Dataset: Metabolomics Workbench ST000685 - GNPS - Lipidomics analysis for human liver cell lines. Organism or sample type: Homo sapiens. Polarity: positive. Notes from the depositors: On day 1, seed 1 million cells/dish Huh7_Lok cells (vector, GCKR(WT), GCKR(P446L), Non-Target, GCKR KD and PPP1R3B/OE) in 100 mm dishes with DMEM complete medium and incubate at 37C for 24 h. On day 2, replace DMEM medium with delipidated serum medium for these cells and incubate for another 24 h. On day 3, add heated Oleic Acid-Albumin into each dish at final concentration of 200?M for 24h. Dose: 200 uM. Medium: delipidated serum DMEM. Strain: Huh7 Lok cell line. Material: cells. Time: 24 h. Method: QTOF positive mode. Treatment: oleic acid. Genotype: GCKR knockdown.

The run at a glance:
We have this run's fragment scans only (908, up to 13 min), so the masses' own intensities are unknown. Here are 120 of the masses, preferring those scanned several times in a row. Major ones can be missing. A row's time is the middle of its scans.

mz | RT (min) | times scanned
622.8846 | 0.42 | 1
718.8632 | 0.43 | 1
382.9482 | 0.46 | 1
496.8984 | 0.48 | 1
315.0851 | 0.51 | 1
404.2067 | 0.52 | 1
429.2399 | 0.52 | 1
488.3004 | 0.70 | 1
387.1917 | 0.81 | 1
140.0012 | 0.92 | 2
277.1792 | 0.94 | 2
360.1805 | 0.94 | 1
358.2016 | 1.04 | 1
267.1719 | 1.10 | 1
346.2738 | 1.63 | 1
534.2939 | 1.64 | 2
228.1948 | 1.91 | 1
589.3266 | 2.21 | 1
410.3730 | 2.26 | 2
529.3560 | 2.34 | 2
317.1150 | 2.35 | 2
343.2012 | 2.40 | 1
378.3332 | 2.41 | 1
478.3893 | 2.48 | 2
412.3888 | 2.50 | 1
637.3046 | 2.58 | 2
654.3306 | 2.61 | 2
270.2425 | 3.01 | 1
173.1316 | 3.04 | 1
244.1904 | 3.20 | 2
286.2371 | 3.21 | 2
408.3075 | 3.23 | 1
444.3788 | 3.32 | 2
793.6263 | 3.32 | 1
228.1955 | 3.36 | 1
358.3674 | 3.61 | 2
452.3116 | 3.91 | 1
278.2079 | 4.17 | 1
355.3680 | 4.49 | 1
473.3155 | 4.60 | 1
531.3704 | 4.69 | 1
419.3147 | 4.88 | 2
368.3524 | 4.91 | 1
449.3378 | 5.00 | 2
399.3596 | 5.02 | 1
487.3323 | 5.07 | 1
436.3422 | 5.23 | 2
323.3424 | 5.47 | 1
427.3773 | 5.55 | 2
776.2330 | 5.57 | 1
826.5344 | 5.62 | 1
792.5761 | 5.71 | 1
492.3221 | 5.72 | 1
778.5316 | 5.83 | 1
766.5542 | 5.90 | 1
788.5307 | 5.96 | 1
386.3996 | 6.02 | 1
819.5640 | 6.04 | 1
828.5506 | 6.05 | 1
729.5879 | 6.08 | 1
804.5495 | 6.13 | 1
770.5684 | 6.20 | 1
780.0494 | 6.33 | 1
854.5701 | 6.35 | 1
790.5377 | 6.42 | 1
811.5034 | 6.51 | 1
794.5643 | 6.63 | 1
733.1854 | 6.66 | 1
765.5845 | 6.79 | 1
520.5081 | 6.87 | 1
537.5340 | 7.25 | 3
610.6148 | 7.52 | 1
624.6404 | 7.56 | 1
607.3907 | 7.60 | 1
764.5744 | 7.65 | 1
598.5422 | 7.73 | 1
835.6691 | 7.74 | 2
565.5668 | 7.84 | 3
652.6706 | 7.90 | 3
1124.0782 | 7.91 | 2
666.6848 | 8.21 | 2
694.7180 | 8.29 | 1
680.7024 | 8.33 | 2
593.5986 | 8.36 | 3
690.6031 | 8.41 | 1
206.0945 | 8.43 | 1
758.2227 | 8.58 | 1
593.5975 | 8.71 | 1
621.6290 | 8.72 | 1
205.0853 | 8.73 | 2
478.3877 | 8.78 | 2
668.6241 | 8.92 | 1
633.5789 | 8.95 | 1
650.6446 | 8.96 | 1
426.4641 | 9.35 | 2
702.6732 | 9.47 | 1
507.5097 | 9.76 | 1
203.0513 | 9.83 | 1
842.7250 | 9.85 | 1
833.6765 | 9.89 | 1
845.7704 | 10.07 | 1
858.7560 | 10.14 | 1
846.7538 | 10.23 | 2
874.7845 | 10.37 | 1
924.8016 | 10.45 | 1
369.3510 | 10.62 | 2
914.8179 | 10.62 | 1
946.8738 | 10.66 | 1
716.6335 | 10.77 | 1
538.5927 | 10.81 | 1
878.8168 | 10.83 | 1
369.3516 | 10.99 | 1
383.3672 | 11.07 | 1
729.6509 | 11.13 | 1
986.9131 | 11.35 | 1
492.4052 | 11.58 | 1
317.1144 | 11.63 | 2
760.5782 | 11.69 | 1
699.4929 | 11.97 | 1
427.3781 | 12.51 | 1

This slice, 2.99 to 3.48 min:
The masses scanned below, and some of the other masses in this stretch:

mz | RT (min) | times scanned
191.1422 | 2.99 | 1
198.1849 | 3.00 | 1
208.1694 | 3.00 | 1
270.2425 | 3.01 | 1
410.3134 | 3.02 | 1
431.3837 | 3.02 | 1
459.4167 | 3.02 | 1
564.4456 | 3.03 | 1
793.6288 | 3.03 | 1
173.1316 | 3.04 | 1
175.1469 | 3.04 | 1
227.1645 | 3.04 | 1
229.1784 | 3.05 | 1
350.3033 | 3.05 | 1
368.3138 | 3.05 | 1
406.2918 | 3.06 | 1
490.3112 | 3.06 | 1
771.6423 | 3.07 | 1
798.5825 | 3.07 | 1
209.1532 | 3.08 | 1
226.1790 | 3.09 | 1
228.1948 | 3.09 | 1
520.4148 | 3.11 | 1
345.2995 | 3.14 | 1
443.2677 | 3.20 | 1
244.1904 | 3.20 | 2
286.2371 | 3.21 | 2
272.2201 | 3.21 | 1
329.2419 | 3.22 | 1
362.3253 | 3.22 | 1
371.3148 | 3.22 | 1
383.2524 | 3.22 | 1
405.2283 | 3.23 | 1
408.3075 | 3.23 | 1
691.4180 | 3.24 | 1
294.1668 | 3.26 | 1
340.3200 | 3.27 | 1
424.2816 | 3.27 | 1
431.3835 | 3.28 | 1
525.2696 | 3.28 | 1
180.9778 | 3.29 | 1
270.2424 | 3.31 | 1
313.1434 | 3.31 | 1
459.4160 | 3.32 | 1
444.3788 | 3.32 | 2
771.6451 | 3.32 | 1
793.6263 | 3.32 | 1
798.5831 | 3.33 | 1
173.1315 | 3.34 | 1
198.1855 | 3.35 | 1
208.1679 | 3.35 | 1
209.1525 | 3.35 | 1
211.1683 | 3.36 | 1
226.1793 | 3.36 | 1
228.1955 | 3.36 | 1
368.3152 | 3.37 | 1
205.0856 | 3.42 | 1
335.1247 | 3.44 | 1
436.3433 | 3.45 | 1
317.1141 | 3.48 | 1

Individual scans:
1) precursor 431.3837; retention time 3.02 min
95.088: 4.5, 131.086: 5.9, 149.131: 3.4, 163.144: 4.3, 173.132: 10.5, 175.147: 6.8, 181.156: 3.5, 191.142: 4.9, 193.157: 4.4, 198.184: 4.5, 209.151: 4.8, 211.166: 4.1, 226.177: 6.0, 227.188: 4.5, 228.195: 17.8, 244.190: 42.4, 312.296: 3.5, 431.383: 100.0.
Small ions: 173.132 C13H17+, 131.086 C10H11+. Tentative formulas, best first: C24H51N2O4+ 0.16.

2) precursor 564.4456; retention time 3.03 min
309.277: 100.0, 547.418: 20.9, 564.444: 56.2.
[M+NH4]+ of C30H58O8; probably CCCCCCCCC=CCCCCCCCC(=O)OCCOCCOCCOCCOCCOCCO or a near isomer. Confidence 0.74.
Annotated peaks:
309.277 C20H37O2+
547.418 C30H59O8+ loss of NH3
564.444 C30H62NO8+ (precursor)

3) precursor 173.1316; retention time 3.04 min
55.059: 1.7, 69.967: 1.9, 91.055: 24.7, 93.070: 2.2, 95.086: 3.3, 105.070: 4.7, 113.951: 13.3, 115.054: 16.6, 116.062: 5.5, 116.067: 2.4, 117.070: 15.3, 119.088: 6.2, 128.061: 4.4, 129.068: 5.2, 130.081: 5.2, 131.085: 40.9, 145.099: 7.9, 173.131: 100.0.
Composition C13H17+; not identified further. Confidence 0.99.
Candidates for C13H18O [M+H-H2O]+, with the chance of each:
16% 2-(5,6,7,8-tetrahydronaphthalen-2-yl)propan-2-ol, CC(C)(O)c1ccc2c(c1)CCCC2
4% 2-(5,6,7,8-tetrahydronaphthalen-1-yl)propan-2-ol, CC(C)(O)c1cccc2c1CCCC2
80% something else
Annotated peaks:
91.055 C7H7+ loss of C6H10
93.070 C7H9+ loss of C6H8
95.086 C7H11+ loss of C6H6
105.070 C8H9+ loss of C5H8
115.054 C9H7+ loss of C4H10
116.062 C9H8+•
117.070 C9H9+ loss of C4H8
131.085 C10H11+ loss of C3H6
173.131 C13H17+ (precursor)

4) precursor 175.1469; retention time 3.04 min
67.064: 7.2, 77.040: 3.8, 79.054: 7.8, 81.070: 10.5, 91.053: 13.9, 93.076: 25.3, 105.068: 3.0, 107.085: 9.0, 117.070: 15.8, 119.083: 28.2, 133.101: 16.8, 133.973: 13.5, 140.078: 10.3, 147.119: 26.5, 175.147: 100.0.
Composition C13H19+; not identified further. Possibly formed in the source.

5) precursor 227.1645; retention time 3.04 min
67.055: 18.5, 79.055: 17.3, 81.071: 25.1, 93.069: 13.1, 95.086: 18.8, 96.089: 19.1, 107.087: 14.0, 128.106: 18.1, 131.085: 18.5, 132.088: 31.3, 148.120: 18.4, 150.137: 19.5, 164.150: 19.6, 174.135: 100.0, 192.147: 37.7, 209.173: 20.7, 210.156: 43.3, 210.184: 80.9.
Tentative composition C13H23O3+. The call may need more than this one scan. Much of the strong signal is not assigned to this ion.

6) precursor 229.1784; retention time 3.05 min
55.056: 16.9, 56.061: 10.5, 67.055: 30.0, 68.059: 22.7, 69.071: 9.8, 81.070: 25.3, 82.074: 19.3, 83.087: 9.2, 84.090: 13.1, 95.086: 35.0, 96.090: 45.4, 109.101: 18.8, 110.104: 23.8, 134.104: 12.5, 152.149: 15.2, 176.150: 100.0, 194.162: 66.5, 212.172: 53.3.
Ion C13H25O3+, likely [M+H]+ of C13H24O3; structure open. Much of the strong signal is not assigned to this ion.

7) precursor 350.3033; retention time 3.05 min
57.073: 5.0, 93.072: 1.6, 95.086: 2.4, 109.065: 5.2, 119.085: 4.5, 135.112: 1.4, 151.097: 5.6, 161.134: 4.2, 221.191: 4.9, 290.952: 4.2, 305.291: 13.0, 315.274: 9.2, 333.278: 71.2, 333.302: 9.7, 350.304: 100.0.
Tentative composition C22H40NO2+. Confidence 0.89.
Annotated peaks:
109.065 C7H9O+
119.085 C9H11+
221.191 C15H25O+ loss of C7H15NO
333.278 C22H37O2+ loss of NH3
333.302 C22H39NO+•
350.304 C22H40NO2+ (precursor)

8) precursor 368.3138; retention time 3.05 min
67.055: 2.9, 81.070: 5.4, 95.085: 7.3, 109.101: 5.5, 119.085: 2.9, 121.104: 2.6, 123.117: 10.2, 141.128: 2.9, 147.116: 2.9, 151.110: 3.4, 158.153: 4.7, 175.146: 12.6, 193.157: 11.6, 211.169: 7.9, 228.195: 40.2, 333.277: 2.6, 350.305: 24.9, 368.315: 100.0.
Composition C22H42NO3+; not identified further. Confidence 0.98.
Annotated peaks:
67.055 C5H7+
81.070 C6H9+
95.085 C7H11+
109.101 C8H13+
119.085 C9H11+
123.117 C9H15+
141.128 C9H17O+
147.116 C11H15+
158.153 C9H20NO+
211.169 C13H23O2+ loss of C9H19NO
228.195 C13H26NO2+ loss of C9H16O
333.277 C22H37O2+ loss of H2O + NH3
350.305 C22H40NO2+ loss of H2O
368.315 C22H42NO3+ (precursor)

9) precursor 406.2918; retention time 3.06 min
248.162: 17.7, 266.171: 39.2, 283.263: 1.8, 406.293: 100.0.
Tentative composition C22H41NNaO4+. Confidence 0.69.
Annotated peaks:
248.162 C13H23NNaO2+ loss of C9H18O2
266.171 C13H25NNaO3+ loss of C9H16O
283.263 C18H35O2+ loss of C4H6NNaO2
406.293 C22H41NNaO4+ (precursor)

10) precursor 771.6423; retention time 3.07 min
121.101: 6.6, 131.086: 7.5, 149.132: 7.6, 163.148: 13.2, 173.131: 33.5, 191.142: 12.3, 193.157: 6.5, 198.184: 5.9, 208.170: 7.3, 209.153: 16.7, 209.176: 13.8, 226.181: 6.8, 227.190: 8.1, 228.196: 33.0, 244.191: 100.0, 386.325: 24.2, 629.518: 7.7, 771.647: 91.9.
Small ions: 163.148 C12H19+, 149.132 C11H17+, 131.086 C10H11+, 121.101 C9H13+.

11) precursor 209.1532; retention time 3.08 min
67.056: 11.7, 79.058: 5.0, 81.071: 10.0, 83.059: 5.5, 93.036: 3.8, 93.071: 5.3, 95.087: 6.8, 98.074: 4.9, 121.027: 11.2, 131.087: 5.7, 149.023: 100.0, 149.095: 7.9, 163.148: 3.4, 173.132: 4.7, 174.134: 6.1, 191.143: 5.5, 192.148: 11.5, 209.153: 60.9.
Tentative composition C13H21O2+. This ion alone may not settle the call. Much of the strong signal is not assigned to this ion.

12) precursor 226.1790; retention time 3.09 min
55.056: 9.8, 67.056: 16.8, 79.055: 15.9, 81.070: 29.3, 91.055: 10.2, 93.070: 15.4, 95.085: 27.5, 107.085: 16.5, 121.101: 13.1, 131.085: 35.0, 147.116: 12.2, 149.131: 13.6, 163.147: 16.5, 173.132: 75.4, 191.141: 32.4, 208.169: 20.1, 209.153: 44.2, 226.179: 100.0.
Composition C13H24NO2+; not identified further. Confidence 1.00.
Annotated peaks:
79.055 C6H7+ loss of C7H17NO2
81.070 C6H9+ loss of C7H15NO2
91.055 C7H7+
93.070 C7H9+ loss of C6H15NO2
95.085 C7H11+ loss of C6H13NO2
107.085 C8H11+ loss of C5H13NO2
121.101 C9H13+ loss of C4H11NO2
131.085 C10H11+
147.116 C11H15+
149.131 C11H17+ loss of C2H7NO2
163.147 C12H19+ loss of CH5NO2
173.132 C13H17+ loss of 2 H2O + NH3
191.141 C13H19O+ loss of H2O + NH3
208.169 C13H22NO+ loss of H2O
209.153 C13H21O2+ loss of NH3
226.179 C13H24NO2+ (precursor)

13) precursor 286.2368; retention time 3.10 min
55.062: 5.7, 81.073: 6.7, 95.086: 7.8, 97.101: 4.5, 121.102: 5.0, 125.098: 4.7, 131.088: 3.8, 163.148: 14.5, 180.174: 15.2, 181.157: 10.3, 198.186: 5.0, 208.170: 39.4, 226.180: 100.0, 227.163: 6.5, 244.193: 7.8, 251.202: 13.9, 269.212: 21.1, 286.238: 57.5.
Ion C16H32NO3+, likely [M+H]+ of C16H31NO3; structure open. Confidence 0.95.
Annotated peaks:
95.086 C7H11+ loss of C9H21NO3
97.101 C7H13+ loss of C9H19NO3
121.102 C9H13+
180.174 C12H22N+ loss of C4H10O3
181.157 C12H21O+ loss of C4H11NO2
198.186 C12H24NO+ loss of C4H8O2
208.170 C13H22NO+
226.180 C13H24NO2+ loss of C3H8O
227.163 C13H23O3+ loss of C3H9N
251.202 C16H27O2+ loss of H2O + NH3
269.212 C16H29O3+ loss of NH3
286.238 C16H32NO3+ (precursor)

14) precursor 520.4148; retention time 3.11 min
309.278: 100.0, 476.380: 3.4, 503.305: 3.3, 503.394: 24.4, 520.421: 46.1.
Ion C28H58NO7+, likely [M+NH4]+ of C28H54O7; structure open. Much of the strong signal is not assigned to this ion.

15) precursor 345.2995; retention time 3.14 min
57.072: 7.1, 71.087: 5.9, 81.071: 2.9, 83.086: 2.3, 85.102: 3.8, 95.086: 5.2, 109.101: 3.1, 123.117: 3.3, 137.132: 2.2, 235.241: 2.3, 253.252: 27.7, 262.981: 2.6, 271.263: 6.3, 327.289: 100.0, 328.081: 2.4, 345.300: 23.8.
Tentatively the lipid MG 17:0 (C20H40O4, [M+H]+). Confidence 0.62.
Annotated peaks:
95.086 C7H11+
253.252 C17H33O+ loss of C3H8O3
271.263 C17H35O2+ loss of C3H6O2
327.289 C20H39O3+ loss of H2O
345.300 C20H41O4+ (precursor)

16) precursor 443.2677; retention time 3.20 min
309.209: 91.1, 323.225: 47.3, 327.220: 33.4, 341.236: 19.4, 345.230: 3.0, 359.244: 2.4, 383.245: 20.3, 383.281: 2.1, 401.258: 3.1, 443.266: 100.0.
Neutral losses: C2H4O2 to 383.245. Tentative formulas, best first: C20H45O6P2+ 0.17.

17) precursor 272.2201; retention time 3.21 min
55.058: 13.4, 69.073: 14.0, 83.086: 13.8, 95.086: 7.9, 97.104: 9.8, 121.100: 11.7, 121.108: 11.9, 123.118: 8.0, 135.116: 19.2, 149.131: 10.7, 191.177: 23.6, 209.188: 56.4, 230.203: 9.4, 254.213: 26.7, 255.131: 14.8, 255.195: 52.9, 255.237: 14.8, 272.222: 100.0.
Tentative formulas, best first: C15H30NO3+ 0.88. The first would be C15H29NO3 as [M+H]+. Under C15H30NO3+: assigned product ions: 255.195 C15H27O3+, 254.213 C15H28NO2+, 209.188 C14H25O+, 135.116 C10H15+, 121.100 C9H13+, 95.086 C7H11+, 83.086 C6H11+.

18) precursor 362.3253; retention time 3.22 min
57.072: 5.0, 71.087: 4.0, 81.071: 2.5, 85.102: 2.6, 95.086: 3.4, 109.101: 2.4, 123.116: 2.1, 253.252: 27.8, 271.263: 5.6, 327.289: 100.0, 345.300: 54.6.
Appears at about the same time as scan 15, and the two masses fit one molecule, C20H40O4, as [M+H]+ there and [M+NH4]+ here. Likely the lipid MG 17:0 (C20H40O4, [M+NH4]+). Confidence 0.83.
Annotated peaks:
253.252 C17H33O+
271.263 C17H35O2+ loss of C3H9NO2
327.289 C20H39O3+ loss of H2O + NH3
345.300 C20H41O4+ loss of NH3

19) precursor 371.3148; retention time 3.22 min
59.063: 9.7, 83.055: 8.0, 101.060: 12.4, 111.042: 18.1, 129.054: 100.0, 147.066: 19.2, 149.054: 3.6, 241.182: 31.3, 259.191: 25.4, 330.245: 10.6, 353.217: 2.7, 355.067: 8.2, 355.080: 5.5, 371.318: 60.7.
Tentatively Di(2-ethylhexyl) adipate, CCCCC(CC)COC(=O)CCCCC(=O)OCC(CC)CCCC (C22H42O4, [M+H]+). This scan alone may not settle the call. Confidence 0.63.
Candidates for C22H42O4 [M+H]+, with the chance of each:
63% Di(2-ethylhexyl) adipate, CCCCC(CC)COC(=O)CCCCC(=O)OCC(CC)CCCC
8% Dioctyl adipate, CCCCCCCCOC(=O)CCCCC(=O)OCCCCCCCC
29% something else
Annotated peaks:
101.060 C5H9O2+
129.054 C6H9O3+
147.066 C6H11O4+
259.191 C14H27O4+ loss of C8H16
371.318 C22H43O4+ (precursor)

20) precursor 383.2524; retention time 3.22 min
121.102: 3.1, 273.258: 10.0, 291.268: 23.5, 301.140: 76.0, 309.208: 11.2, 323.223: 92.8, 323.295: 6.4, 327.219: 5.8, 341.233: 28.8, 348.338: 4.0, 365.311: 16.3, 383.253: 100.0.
Comes out with scan 18, and the two masses fit one molecule, C20H40O4, as [M+NH4]+ there and [M+K]+ here. The ion is then C20H40KO4+.

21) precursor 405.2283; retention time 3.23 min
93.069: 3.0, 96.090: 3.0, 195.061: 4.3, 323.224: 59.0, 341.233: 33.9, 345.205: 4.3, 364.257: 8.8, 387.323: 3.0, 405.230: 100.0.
Small ions: 93.069 C7H9+. Tentative formulas, best first: C24H29N4O2+ 0.24.

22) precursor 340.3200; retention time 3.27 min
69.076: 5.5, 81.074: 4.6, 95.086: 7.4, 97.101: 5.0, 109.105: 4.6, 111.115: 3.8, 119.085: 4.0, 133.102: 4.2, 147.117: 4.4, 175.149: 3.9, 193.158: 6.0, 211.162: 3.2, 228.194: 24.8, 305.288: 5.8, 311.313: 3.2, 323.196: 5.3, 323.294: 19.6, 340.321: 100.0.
Composition C21H42NO2+; not identified further. Confidence 0.96.
Annotated peaks:
95.086 C7H11+
97.101 C7H13+
119.085 C9H11+
133.102 C10H13+
147.117 C11H15+
175.149 C13H19+
228.194 C13H26NO2+ loss of C8H16
323.294 C21H39O2+ loss of NH3
340.321 C21H42NO2+ (precursor)

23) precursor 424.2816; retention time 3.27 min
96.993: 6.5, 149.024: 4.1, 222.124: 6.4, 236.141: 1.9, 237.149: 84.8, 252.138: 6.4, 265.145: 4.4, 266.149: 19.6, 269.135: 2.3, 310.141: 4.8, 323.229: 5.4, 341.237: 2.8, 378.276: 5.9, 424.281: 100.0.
Tentative formulas, best first: C20H43NO6P+ 0.27.

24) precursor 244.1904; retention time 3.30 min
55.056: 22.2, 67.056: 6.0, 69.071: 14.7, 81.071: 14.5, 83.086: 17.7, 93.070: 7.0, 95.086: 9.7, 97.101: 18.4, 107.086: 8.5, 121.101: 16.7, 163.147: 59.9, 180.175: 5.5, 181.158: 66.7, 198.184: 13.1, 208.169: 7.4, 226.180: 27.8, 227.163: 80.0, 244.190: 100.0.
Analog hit: Brassylic acid | O=C(O)CCCCCCCCCCCC(=O)O | [M+H]+ | delta -0.9840 | +HN -O. That gives C13H25NO3 ([M+H]+). The link is tentative.
Annotated peaks:
81.071 C6H9+ loss of C7H17NO3
83.086 C6H11+ loss of C7H15NO3
93.070 C7H9+
95.086 C7H11+ loss of C6H15NO3
97.101 C7H13+ loss of C6H13NO3
107.086 C8H11+
121.101 C9H13+
163.147 C12H19+
180.175 C12H22N+ loss of CH2O2 + H2O
181.158 C12H21O+ loss of CH5NO2
198.184 C12H24NO+ loss of CH2O2
208.169 C13H22NO+ loss of 2 H2O
226.180 C13H24NO2+ loss of H2O
227.163 C13H23O3+ loss of NH3
244.190 C13H26NO3+ (precursor)

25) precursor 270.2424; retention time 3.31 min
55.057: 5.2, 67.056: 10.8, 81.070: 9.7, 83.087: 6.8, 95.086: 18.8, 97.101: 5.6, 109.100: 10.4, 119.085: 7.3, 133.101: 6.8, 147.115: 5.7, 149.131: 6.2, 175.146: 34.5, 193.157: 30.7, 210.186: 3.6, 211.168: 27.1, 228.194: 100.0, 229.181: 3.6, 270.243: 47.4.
Composition C16H32NO2+; not identified further. Confidence 0.98.
Annotated peaks:
81.070 C6H9+ loss of C10H23NO2
95.086 C7H11+ loss of C9H21NO2
97.101 C7H13+ loss of C9H19NO2
109.100 C8H13+ loss of C8H19NO2
119.085 C9H11+
133.101 C10H13+
193.157 C13H21O+
211.168 C13H23O2+ loss of C3H9N
228.194 C13H26NO2+ loss of C3H6
270.243 C16H32NO2+ (precursor)

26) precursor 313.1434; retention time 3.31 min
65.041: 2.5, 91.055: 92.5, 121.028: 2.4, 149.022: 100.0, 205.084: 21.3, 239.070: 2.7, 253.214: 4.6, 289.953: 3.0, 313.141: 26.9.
Benzyl butyl phthalate, CCCCOC(=O)c1ccccc1C(=O)OCc1ccccc1 or a close isomer (C19H20O4, [M+H]+). Confidence 0.96.
Candidates for C19H20O4 [M+H]+, with the chance of each:
42% Benzyl butyl phthalate, CCCCOC(=O)c1ccccc1C(=O)OCc1ccccc1
58% something else
Annotated peaks:
91.055 C7H7+
149.022 C8H5O3+ loss of C11H16O
205.084 C12H13O3+ loss of C7H8O
313.141 C19H21O4+ (precursor)

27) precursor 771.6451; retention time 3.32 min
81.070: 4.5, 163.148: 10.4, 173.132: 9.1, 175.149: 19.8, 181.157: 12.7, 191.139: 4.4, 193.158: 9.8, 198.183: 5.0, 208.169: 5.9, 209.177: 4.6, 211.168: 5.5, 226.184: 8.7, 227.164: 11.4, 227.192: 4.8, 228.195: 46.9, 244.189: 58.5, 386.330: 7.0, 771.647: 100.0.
Small ions: 173.132 C13H17+, 163.148 C12H19+, 81.070 C6H9+.

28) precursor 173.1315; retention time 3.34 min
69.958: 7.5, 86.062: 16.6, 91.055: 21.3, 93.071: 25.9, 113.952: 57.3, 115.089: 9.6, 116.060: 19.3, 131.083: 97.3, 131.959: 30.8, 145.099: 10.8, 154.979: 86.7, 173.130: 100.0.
Composition C13H17+; not identified further. Possibly formed in the source.

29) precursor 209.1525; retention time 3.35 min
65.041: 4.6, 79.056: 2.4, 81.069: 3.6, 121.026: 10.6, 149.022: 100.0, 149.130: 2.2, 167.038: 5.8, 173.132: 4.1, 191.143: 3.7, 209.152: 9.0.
Tentative composition C13H21O2+. This ion alone may not settle the call. Much of the strong signal is not assigned to this ion.

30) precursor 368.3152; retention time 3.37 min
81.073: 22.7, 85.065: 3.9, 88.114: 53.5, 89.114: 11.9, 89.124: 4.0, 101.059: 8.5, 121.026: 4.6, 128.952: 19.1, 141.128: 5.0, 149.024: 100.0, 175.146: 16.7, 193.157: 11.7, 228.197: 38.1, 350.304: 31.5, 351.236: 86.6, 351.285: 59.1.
Tentative composition C22H42NO3+.

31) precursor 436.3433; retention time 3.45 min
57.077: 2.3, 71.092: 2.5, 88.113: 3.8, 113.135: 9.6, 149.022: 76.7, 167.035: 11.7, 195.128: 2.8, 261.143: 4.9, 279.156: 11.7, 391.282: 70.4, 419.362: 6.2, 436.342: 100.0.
Ion C26H46NO4+, likely [M+NH4]+ of C26H42O4; structure open. Confidence 0.94. Class: Benzene and substituted derivatives.
Annotated peaks:
149.022 C8H5O3+
391.282 C24H39O4+ loss of C2H7N
436.342 C26H46NO4+ (precursor)

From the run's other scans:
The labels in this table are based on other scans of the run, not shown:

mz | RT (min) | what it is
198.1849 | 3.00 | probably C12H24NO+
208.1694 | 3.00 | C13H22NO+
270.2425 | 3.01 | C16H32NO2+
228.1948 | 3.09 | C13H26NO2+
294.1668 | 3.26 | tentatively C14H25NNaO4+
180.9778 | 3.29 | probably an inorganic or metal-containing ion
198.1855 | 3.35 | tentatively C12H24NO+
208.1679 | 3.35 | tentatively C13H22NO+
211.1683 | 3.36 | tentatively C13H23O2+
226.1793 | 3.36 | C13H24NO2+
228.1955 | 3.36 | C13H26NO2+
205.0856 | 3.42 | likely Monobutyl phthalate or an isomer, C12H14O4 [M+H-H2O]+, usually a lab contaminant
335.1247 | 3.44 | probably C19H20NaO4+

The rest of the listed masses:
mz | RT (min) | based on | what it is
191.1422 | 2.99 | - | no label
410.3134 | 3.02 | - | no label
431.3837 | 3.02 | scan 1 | no label
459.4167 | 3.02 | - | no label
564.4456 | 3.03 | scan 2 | likely CCCCCCCCC=CCCCCCCCC(=O)OCCOCCOCCOCCOCCOCCO or an isomer, C30H58O8 [M+NH4]+, usually a lab contaminant
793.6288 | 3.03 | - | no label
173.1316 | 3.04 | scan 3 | C13H17+
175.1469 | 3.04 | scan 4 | probably C13H19+
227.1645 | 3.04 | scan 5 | tentatively C13H23O3+ (the spectrum may be mixed)
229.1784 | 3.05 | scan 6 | probably C13H24O3 [M+H]+ (the spectrum may be mixed)
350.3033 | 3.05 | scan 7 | tentatively C22H40NO2+
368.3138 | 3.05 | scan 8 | C22H42NO3+
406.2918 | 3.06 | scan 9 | tentatively C22H41NNaO4+
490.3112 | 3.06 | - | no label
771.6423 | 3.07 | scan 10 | no label
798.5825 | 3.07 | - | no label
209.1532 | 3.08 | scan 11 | tentatively C13H21O2+ (the spectrum may be mixed)
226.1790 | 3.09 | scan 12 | C13H24NO2+
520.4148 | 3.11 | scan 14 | probably C28H54O7 [M+NH4]+ (the spectrum may be mixed)
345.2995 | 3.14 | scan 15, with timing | probably [M+H]+ of the molecule that gives 362.3253 (likely MG 17:0)
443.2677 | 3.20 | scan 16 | no label
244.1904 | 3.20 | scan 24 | probably C13H25NO3 [M+H]+
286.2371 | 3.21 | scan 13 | probably C16H31NO3 [M+H]+
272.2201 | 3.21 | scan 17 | no label
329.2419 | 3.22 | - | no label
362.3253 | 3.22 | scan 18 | likely MG 17:0, C20H40O4 [M+NH4]+
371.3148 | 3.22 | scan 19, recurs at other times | tentatively Di(2-ethylhexyl) adipate, C22H42O4 [M+H]+, usually a lab contaminant (perhaps background, or a peak's tail)
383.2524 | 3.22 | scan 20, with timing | probably [M+K]+ of the molecule that gives 362.3253 (likely MG 17:0)
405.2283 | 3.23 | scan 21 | no label
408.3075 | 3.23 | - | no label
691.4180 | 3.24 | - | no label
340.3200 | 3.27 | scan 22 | C21H42NO2+
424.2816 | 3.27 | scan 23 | no label
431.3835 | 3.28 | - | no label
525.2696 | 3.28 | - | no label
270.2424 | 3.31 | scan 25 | C16H32NO2+
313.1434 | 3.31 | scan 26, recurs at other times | Benzyl butyl phthalate or an isomer, C19H20O4 [M+H]+, usually a lab contaminant (perhaps background, or a peak's tail)
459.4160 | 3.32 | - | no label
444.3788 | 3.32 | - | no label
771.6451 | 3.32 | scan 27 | no label
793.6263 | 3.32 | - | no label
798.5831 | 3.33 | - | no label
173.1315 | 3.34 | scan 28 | probably C13H17+
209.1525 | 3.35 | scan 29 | tentatively C13H21O2+ (the spectrum may be mixed)
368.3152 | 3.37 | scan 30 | tentatively C22H42NO3+
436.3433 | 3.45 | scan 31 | probably C26H42O4 [M+NH4]+
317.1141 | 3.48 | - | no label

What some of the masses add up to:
- At 3.22 min, 3 masses probably come from one molecule, likely MG 17:0 (C20H40O4): 362.3253 [M+NH4]+, 345.2995 [M+H]+ and 383.2524 [M+K]+.